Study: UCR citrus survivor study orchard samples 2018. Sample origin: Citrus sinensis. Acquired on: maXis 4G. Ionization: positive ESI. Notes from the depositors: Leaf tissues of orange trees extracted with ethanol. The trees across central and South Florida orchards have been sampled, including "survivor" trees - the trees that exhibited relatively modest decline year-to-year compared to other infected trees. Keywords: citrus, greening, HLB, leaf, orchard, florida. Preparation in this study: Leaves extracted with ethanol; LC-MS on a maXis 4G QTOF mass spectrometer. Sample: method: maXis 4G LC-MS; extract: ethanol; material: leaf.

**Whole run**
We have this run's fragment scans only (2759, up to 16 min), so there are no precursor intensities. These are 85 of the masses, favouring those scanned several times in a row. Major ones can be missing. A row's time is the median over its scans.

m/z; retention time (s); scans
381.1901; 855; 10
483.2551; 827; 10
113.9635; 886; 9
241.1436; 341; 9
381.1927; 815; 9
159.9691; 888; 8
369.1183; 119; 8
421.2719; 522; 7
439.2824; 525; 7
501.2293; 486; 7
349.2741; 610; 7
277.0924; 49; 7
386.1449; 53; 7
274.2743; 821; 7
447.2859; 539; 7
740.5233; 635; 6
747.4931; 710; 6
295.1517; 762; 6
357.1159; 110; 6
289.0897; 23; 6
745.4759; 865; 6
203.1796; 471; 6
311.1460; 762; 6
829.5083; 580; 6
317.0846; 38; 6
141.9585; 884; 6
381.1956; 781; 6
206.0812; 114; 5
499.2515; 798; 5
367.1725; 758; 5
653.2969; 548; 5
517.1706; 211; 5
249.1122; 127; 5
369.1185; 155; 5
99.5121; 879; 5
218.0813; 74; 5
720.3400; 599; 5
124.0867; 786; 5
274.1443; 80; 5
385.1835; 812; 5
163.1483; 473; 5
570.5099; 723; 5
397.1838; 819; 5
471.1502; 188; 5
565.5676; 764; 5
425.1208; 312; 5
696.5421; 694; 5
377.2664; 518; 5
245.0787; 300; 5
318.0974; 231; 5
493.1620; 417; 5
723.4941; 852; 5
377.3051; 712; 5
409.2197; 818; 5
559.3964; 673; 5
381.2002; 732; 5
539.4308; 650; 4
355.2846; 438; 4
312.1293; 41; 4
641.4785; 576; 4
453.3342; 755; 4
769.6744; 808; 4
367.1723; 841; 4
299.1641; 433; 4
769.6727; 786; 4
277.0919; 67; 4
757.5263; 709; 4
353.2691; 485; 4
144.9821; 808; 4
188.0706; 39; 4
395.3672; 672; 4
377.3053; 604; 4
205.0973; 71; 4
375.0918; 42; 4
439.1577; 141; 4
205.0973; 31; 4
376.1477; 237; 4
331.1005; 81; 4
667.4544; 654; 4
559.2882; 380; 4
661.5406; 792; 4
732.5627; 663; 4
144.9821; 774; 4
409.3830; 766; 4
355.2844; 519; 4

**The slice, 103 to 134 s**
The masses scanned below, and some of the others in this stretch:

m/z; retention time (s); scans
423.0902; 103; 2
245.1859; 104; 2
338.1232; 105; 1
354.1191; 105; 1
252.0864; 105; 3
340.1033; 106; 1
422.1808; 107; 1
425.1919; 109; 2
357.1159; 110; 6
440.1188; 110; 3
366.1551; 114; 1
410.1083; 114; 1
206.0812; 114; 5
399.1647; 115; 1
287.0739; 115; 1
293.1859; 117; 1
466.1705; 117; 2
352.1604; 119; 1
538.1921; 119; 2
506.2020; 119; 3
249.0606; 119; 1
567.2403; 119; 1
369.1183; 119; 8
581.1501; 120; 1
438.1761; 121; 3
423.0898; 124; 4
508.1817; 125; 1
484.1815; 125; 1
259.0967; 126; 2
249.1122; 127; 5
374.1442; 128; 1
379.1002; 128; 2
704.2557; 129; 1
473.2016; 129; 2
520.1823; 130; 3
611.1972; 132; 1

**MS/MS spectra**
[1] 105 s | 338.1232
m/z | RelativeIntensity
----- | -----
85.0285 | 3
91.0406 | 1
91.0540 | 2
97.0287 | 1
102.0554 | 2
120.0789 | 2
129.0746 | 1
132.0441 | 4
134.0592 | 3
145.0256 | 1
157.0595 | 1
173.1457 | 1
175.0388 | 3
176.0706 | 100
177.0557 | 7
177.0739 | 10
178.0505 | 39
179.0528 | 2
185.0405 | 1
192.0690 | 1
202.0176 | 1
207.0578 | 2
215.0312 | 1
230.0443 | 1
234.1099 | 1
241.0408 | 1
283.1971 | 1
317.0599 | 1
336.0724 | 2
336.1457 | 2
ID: C16H20NO7+; most likely C16H19NO7 as [M+H]+. No structure assigned.
Fragment ions:
m/z 178.0505 C9H8NO3+
m/z 176.0706 C10H10NO2+
Possible structures for C16H19NO7 [M+H]+ (probability):
Cn1c(=O)cc(OC2OC(CO)C(O)C(O)C2O)c2ccccc21 (in silico) (14%)
not listed (86%)

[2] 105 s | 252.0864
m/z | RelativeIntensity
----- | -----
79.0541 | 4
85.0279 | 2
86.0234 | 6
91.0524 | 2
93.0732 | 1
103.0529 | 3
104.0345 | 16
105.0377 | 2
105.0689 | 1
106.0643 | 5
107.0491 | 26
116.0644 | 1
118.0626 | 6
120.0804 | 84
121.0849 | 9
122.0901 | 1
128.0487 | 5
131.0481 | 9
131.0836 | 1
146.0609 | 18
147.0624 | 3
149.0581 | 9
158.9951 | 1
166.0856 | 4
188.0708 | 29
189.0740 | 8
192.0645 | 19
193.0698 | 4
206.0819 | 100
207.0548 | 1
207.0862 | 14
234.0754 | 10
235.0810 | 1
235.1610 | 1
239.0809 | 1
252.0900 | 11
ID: C12H14NO5+; most likely C12H13NO5 as [M+H]+. No structure assigned.
Fragment ions:
m/z 234.0754 C12H12NO4+ (H2O lost)
m/z 206.0819 C11H12NO3+ (CH2O2 lost)
m/z 192.0645 C10H10NO3+ (C2H4O2 lost)
m/z 188.0708 C11H10NO2+ (CH2O2 + H2O lost)
m/z 146.0609 C9H8NO+
m/z 131.0481 C9H7O+
m/z 128.0487 C9H6N+
m/z 120.0804 C8H10N+
m/z 107.0491 C7H7O+
m/z 106.0643 C7H8N+
m/z 104.0345 C3H6NO3+
m/z 86.0234 C3H4NO2+
m/z 79.0541 C6H7+
Possible structures for C12H13NO5 [M+H]+ (probability):
n-carboxyacetyl-d-phenylalanine, O=C(O)CC(=O)NC(Cc1ccccc1)C(=O)O (34%)
not listed (66%)

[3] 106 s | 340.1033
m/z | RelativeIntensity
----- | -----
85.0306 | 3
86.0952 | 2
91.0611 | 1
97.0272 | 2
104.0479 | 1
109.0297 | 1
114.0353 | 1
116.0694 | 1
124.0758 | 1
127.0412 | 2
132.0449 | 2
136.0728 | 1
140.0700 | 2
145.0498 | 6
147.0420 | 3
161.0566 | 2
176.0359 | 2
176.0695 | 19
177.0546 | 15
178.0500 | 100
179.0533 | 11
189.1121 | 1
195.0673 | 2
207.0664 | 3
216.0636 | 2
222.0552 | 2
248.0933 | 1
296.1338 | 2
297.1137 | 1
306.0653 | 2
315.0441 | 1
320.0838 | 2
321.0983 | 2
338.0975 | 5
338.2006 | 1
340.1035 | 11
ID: Ion formula probably C15H18NO8+.
Fragment ions:
m/z 340.1035 C15H18NO8+ (precursor)
m/z 178.0500 C9H8NO3+
m/z 177.0546 C10H9O3+
m/z 176.0695 C10H10NO2+
m/z 145.0498 C6H9O4+

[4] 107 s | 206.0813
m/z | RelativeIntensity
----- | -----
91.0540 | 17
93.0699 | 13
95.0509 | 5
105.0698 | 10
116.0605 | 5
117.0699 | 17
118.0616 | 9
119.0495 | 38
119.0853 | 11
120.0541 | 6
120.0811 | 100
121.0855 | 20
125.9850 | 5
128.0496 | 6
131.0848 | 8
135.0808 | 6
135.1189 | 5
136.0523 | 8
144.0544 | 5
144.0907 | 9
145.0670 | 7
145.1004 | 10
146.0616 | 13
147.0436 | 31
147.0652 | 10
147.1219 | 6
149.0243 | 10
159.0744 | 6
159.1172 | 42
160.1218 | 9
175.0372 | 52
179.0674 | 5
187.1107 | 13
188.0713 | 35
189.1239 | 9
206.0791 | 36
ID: Ion formula C11H12NO3+; adduct and structure open. Possibly formed in the source.
Fragment ions:
m/z 206.0791 C11H12NO3+ (precursor)
m/z 188.0713 C11H10NO2+ (H2O lost)
m/z 147.0436 C9H7O2+ (C2H5NO lost)
m/z 135.0808 C9H11O+ (C2HNO2 lost)
m/z 131.0848 C10H11+ (CHNO3 lost)
m/z 128.0496 C9H6N+ (C2H6O3 lost)
m/z 120.0811 C8H10N+ (C3H2O3 lost)
m/z 119.0853 C9H11+ (C2HNO3 lost)
m/z 119.0495 C8H7O+ (C3H5NO2 lost)
m/z 117.0699 C9H9+ (C2H3NO3 lost)
m/z 105.0698 C8H9+
m/z 93.0699 C7H9+
m/z 91.0540 C7H7+

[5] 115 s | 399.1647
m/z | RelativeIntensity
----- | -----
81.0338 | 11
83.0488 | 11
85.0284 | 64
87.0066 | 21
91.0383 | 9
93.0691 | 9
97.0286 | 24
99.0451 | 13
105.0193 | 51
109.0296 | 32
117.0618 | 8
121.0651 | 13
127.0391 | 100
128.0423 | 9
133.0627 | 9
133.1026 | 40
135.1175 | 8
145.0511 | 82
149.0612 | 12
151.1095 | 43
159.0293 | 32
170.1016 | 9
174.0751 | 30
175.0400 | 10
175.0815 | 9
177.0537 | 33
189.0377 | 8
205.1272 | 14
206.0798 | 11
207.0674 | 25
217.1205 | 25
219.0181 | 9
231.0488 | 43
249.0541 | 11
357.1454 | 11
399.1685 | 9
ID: C19H27O9+; most likely C19H26O9 as [M+H]+. No structure assigned.

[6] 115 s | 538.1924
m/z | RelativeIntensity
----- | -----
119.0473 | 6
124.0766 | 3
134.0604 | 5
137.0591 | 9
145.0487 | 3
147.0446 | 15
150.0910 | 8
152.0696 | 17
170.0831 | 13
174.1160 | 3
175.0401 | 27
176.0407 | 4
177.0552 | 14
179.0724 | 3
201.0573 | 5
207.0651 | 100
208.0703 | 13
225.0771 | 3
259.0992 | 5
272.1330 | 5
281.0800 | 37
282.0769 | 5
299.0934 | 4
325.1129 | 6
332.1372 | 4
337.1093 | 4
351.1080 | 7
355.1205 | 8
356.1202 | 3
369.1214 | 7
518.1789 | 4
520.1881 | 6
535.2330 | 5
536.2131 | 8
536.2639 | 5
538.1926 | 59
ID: C25H32NO12+; most likely C25H31NO12 as [M+H]+. No structure assigned.
Fragment ions:
m/z 538.1926 C25H32NO12+ (precursor)
m/z 351.1080 C17H19O8+
m/z 325.1129 C12H21O10+
m/z 282.0769 C16H12NO4+
m/z 281.0800 C17H13O4+
m/z 272.1330 C9H22NO8+
m/z 207.0651 C11H11O4+
m/z 177.0552 C10H9O3+
m/z 152.0696 C8H10NO2+
m/z 150.0910 C9H12NO+
m/z 147.0446 C9H7O2+
m/z 137.0591 C8H9O2+
m/z 134.0604 C8H8NO+
Possible structures for C25H31NO12 [M+H]+ (probability):
COc1cc(C=CC(=O)OCC2OC(OCc3cnc(C)c(O)c3CO)C(O)C(O)C2O)cc(OC)c1O (in silico) (18%)
not listed (82%)

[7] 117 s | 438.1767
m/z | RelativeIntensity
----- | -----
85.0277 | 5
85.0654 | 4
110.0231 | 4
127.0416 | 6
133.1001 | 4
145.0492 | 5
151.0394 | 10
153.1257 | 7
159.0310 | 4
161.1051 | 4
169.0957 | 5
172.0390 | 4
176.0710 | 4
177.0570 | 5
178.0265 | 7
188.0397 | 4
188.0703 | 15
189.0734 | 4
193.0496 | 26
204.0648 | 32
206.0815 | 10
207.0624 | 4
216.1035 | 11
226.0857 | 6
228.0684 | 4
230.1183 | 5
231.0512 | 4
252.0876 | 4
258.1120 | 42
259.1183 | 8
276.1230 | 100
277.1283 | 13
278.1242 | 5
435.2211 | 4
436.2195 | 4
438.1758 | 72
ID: C21H28NO9+; most likely C21H27NO9 as [M+H]+. No structure assigned. Class: Quinolines and derivatives.
Fragment ions:
m/z 438.1758 C21H28NO9+ (precursor)
m/z 278.1242 C11H20NO7+
m/z 276.1230 C15H18NO4+
m/z 258.1120 C15H16NO3+
m/z 230.1183 C14H16NO2+
m/z 226.0857 C14H12NO2+
m/z 206.0815 C11H12NO3+
m/z 204.0648 C11H10NO3+
m/z 193.0496 C10H9O4+
m/z 188.0703 C11H10NO2+
m/z 188.0397 C3H10NO8+
m/z 176.0710 C10H10NO2+
m/z 172.0390 C10H6NO2+
m/z 151.0394 C8H7O3+
m/z 145.0492 C6H9O4+
m/z 110.0231 C5H4NO2+
m/z 85.0277 C4H5O2+

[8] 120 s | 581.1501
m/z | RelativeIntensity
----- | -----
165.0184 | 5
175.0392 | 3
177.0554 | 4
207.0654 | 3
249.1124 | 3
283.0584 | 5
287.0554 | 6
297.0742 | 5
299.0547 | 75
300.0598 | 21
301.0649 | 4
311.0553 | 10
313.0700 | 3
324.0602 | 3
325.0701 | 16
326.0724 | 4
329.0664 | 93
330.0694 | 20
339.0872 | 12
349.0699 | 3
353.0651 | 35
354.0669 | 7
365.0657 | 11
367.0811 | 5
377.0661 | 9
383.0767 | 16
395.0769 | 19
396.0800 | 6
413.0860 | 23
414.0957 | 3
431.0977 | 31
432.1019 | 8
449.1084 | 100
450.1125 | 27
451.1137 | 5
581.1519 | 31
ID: Level 2: 2''-O-beta-D-Xylopyranosylorientin | C26H28O15 | [M+H]+ | O=c1cc(-c2ccc(O)c(O)c2)oc2c(C3OC(CO)C(O)C(O)C3OC3OCC(O)C(O)C3O)c(O)cc(O)c12 No standard was run, so an isomer is possible. Compound class: Phenylpropanoids and polyketides / Flavonoids.
Fragment ions:
m/z 581.1519 C26H29O15+ (precursor)
m/z 449.1084 C21H21O11+
m/z 431.0977 C21H19O10+
m/z 413.0860 C21H17O9+
m/z 383.0767 C20H15O8+
m/z 367.0811 C20H15O7+
m/z 353.0651 C19H13O7+
m/z 329.0664 C17H13O7+
m/z 325.0701 C18H13O6+
m/z 313.0700 C17H13O6+
m/z 311.0553 C17H11O6+
m/z 299.0547 C16H11O6+
m/z 287.0554 C15H11O6+

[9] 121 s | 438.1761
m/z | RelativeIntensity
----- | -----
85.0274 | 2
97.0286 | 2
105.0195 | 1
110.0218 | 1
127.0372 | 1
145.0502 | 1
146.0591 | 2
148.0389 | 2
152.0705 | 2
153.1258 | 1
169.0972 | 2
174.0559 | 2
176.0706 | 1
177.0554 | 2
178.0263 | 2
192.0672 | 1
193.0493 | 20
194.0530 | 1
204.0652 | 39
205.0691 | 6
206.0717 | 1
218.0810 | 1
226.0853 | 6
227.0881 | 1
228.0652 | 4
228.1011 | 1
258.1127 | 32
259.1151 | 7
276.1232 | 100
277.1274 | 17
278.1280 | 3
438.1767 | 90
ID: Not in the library, but it fragments like sec-o-Glucosylhamaudol (Cc1cc(=O)c2c(O)c3c(cc2o1)OC(C)(C)C(OC1OC(CO)C(O)C(O)C1O)C3) offset by -0.9840 = +HN -O. (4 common, 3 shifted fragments) Ion C21H28NO9+, neutral C21H27NO9. The scaffold is a hypothesis.
Fragment ions:
m/z 438.1767 C21H28NO9+ (precursor)
m/z 276.1232 C15H18NO4+
m/z 258.1127 C15H16NO3+
m/z 204.0652 C11H10NO3+
m/z 193.0493 C10H9O4+
m/z 177.0554 C10H9O3+
m/z 176.0706 C10H10NO2+
m/z 145.0502 C6H9O4+
m/z 97.0286 C5H5O2+
m/z 85.0274 C4H5O2+

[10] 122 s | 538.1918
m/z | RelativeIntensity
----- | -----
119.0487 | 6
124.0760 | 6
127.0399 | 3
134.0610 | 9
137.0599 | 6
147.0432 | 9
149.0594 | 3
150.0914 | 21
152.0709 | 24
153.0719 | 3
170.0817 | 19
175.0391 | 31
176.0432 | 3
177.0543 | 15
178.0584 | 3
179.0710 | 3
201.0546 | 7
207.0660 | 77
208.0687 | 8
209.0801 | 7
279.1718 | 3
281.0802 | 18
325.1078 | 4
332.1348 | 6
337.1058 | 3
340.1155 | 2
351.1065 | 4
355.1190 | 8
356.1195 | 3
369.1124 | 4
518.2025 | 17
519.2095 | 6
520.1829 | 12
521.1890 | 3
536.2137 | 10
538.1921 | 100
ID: C25H32NO12+; most likely C25H31NO12 as [M+H]+. No structure assigned.
Fragment ions:
m/z 538.1921 C25H32NO12+ (precursor)
m/z 355.1190 C23H17NO3+•
m/z 351.1065 C17H19O8+
m/z 332.1348 C14H22NO8+
m/z 325.1078 C19H17O5+
m/z 281.0802 C17H13O4+
m/z 209.0801 C11H13O4+
m/z 207.0660 C11H11O4+
m/z 201.0546 C12H9O3+
m/z 177.0543 C10H9O3+
m/z 175.0391 C10H7O3+
m/z 170.0817 C8H12NO3+
m/z 152.0709 C8H10NO2+
m/z 150.0914 C9H12NO+
m/z 147.0432 C9H7O2+
m/z 137.0599 C8H9O2+
m/z 124.0760 C7H10NO+
m/z 119.0487 C8H7O+
Possible structures for C25H31NO12 [M+H]+ (probability):
COc1cc(C=CC(=O)OCC2OC(OCc3cnc(C)c(O)c3CO)C(O)C(O)C2O)cc(OC)c1O (in silico) (18%)
not listed (82%)

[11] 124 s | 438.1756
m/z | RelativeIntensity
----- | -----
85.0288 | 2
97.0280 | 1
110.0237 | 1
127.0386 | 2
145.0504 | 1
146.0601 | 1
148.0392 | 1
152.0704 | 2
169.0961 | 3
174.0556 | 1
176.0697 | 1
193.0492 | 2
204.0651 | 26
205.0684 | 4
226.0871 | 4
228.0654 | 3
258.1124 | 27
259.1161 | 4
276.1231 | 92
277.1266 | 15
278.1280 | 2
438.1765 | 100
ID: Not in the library, but it fragments like sec-o-Glucosylhamaudol (Cc1cc(=O)c2c(O)c3c(cc2o1)OC(C)(C)C(OC1OC(CO)C(O)C(O)C1O)C3) offset by -0.9840 = +HN -O. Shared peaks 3, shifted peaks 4. Likely C21H27NO9, observed as [M+H]+. Suggests O replaced by NH (such as acid to amide). The scaffold is a hypothesis.
Fragment ions:
m/z 438.1765 C21H28NO9+ (precursor)
m/z 276.1231 C15H18NO4+
m/z 258.1124 C15H16NO3+
m/z 204.0651 C11H10NO3+
m/z 193.0492 C10H9O4+
m/z 176.0697 C10H10NO2+
m/z 145.0504 C6H9O4+
m/z 127.0386 C6H7O3+
m/z 97.0280 C5H5O2+
m/z 85.0288 C4H5O2+

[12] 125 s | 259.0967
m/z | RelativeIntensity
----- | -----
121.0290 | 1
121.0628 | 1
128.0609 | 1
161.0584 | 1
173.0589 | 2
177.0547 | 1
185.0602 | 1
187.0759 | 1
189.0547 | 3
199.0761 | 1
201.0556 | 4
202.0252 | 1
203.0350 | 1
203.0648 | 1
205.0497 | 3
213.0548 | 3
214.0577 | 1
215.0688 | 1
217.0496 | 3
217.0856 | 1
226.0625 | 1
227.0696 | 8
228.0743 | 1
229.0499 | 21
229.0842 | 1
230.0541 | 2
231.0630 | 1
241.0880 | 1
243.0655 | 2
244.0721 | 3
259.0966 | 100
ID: Ion formula C15H15O4+; adduct and structure open. Class: Coumarins and derivatives. Possibly formed in the source.
Fragment ions:
m/z 259.0966 C15H15O4+ (precursor)
m/z 244.0721 C14H12O4+•
m/z 243.0655 C14H11O4+ (CH4 lost)
m/z 229.0499 C13H9O4+ (C2H6 lost)
m/z 227.0696 C14H11O3+ (CH4O lost)
m/z 217.0496 C12H9O4+ (C3H6 lost)
m/z 213.0548 C13H9O3+ (C2H6O lost)
m/z 205.0497 C11H9O4+ (C4H6 lost)
m/z 199.0761 C13H11O2+ (C2H4O2 lost)
m/z 189.0547 C11H9O3+ (C4H6O lost)
m/z 173.0589 C11H9O2+ (C4H6O2 lost)

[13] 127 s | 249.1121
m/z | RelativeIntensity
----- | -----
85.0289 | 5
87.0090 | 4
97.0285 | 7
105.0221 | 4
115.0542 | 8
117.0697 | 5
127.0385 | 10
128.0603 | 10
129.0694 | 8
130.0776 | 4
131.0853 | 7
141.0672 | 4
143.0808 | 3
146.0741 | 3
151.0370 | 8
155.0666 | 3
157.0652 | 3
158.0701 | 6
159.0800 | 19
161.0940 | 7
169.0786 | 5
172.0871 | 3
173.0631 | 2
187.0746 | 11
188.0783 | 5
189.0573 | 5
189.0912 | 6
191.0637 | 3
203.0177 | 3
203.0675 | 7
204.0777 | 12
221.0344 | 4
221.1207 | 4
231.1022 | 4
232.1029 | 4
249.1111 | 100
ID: Ion formula C14H17O4+; adduct and structure open.
Fragment ions:
m/z 249.1111 C14H17O4+ (precursor)
m/z 231.1022 C14H15O3+ (H2O lost)
m/z 204.0777 C12H12O3+•
m/z 189.0912 C12H13O2+ (C2H4O2 lost)
m/z 187.0746 C12H11O2+ (C2H6O2 lost)
m/z 159.0800 C11H11O+ (C3H6O3 lost)
m/z 157.0652 C11H9O+ (C3H8O3 lost)
m/z 131.0853 C10H11+
m/z 130.0776 C10H10+•
m/z 129.0694 C10H9+
m/z 127.0385 C6H7O3+
m/z 117.0697 C9H9+
m/z 115.0542 C9H7+
m/z 97.0285 C5H5O2+
m/z 85.0289 C4H5O2+
Possible structures for C14H16O4 [M+H]+ (probability):
COC(=O)C1(C)CCc2cc(OC)ccc2C1=O (21%)
COC(=O)C1(C)CCc2ccc(OC)cc2C1=O (4%)
9alpha-Hydroxyfraxinellone, CC1=C2C(=O)OC(c3ccoc3)C2(C)CCC1O (4%)
not listed (71%)

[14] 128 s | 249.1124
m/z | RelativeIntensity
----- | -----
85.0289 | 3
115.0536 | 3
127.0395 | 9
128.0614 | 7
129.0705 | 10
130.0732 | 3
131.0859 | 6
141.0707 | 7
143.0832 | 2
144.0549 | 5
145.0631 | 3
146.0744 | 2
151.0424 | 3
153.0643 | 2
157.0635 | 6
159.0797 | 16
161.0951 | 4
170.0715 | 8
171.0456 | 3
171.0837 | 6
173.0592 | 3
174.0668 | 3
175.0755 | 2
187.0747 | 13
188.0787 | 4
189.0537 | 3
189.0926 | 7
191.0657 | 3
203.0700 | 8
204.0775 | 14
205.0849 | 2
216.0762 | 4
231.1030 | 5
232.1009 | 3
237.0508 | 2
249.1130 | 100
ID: Ion formula C14H17O4+; adduct and structure open.
Fragment ions:
m/z 249.1130 C14H17O4+ (precursor)
m/z 205.0849 C12H13O3+ (C2H4O lost)
m/z 204.0775 C12H12O3+•
m/z 203.0700 C12H11O3+ (C2H6O lost)
m/z 189.0537 C11H9O3+ (C3H8O lost)
m/z 187.0747 C12H11O2+ (C2H6O2 lost)
m/z 175.0755 C11H11O2+ (C3H6O2 lost)
m/z 174.0668 C11H10O2+•
m/z 173.0592 C11H9O2+ (C3H8O2 lost)
m/z 161.0951 C11H13O+ (C3H4O3 lost)
m/z 159.0797 C11H11O+ (C3H6O3 lost)
m/z 141.0707 C11H9+
m/z 131.0859 C10H11+
m/z 129.0705 C10H9+
m/z 128.0614 C10H8+•
m/z 127.0395 C6H7O3+
m/z 115.0536 C9H7+
m/z 85.0289 C4H5O2+

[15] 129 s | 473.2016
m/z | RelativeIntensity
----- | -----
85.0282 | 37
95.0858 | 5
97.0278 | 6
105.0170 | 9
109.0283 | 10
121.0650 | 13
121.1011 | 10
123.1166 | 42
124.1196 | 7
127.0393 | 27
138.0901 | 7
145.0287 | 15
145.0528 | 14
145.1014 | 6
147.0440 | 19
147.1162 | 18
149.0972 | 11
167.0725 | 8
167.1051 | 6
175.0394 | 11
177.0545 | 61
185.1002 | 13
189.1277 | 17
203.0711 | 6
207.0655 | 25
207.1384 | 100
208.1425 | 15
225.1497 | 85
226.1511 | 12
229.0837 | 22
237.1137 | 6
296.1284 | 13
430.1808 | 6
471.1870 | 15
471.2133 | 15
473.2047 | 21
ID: C22H33O11+; most likely C22H32O11 as [M+H]+. No structure assigned.
Fragment ions:
m/z 473.2047 C22H33O11+ (precursor)
m/z 207.1384 C13H19O2+
m/z 207.0655 C11H11O4+
m/z 203.0711 C12H11O3+
m/z 189.1277 C13H17O+
m/z 177.0545 C10H9O3+
m/z 175.0394 C10H7O3+
m/z 147.1162 C11H15+
m/z 147.0440 C9H7O2+
m/z 145.1014 C11H13+
m/z 145.0287 C9H5O2+
m/z 127.0393 C6H7O3+
m/z 123.1166 C9H15+
m/z 121.1011 C9H13+
m/z 121.0650 C8H9O+
m/z 109.0283 C6H5O2+
m/z 97.0278 C5H5O2+
m/z 95.0858 C7H11+
m/z 85.0282 C4H5O2+

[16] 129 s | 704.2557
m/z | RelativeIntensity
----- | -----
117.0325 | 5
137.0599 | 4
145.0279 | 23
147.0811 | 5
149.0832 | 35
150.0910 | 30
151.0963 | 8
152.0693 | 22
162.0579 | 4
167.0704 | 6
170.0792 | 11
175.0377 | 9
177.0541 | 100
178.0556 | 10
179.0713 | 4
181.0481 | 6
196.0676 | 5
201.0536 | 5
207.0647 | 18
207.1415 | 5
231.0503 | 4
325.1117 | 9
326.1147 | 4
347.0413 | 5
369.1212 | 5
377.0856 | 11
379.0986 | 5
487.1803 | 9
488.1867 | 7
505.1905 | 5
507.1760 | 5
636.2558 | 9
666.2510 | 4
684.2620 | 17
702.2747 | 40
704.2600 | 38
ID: Ion formula probably C34H42NO15+.
Fragment ions:
m/z 704.2600 C34H42NO15+ (precursor)
m/z 505.1905 C22H33O13+
m/z 487.1803 C22H31O12+
m/z 377.0856 C18H17O9+
m/z 325.1117 C12H21O10+
m/z 231.0503 C9H11O7+
m/z 207.0647 C11H11O4+
m/z 201.0536 C12H9O3+
m/z 177.0541 C10H9O3+
m/z 167.0704 C9H11O3+
m/z 150.0910 C9H12NO+
m/z 147.0811 C10H11O+
m/z 145.0279 C9H5O2+
m/z 137.0599 C8H9O2+
m/z 117.0325 C8H5O+

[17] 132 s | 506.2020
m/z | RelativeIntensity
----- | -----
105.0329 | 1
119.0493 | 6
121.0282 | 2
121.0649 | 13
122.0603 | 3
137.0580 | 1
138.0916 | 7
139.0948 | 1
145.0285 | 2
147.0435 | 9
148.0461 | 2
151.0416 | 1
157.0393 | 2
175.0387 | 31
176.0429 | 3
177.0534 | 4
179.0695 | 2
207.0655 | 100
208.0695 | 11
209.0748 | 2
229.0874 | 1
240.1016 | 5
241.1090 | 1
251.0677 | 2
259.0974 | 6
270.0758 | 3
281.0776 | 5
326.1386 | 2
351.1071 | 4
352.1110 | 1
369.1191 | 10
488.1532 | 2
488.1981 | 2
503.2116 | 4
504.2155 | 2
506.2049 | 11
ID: Ion formula C25H32NO10+; adduct and structure open.
Fragment ions:
m/z 506.2049 C25H32NO10+ (precursor)
m/z 351.1071 C17H19O8+
m/z 240.1016 C15H14NO2+
m/z 207.0655 C11H11O4+
m/z 175.0387 C10H7O3+
m/z 147.0435 C9H7O2+
m/z 138.0916 C8H12NO+
m/z 121.0649 C8H9O+
m/z 119.0493 C8H7O+

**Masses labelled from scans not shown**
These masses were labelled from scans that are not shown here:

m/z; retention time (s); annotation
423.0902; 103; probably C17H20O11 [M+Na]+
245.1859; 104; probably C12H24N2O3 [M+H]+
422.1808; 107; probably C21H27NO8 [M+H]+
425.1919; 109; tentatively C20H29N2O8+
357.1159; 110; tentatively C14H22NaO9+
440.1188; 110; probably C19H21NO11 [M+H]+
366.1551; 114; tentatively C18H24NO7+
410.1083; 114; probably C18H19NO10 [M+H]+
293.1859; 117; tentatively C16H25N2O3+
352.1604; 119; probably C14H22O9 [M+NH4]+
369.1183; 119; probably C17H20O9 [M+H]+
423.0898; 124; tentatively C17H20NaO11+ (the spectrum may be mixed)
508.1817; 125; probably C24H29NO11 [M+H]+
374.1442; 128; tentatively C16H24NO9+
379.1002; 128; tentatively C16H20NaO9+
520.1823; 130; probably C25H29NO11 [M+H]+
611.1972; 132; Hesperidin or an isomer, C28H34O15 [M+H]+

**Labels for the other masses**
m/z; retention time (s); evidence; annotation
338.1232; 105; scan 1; probably C16H19NO7 [M+H]+
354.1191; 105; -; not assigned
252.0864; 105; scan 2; probably C12H13NO5 [M+H]+
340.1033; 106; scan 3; tentatively C15H18NO8+
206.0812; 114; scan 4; C11H12NO3+
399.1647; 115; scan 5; probably C19H26O9 [M+H]+
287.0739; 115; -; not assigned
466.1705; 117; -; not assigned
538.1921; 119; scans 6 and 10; probably C25H31NO12 [M+H]+
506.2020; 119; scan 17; C25H32NO10+
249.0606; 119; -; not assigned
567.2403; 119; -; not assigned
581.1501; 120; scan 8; putatively 2''-O-beta-D-Xylopyranosylorientin or an isomer, C26H28O15 [M+H]+
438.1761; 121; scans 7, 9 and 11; probably C21H27NO9 [M+H]+
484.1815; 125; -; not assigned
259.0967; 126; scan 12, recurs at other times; C15H15O4+ (perhaps background, or a peak's tail)
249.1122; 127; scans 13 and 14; C14H17O4+
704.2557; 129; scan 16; tentatively C34H42NO15+
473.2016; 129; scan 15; probably C22H32O11 [M+H]+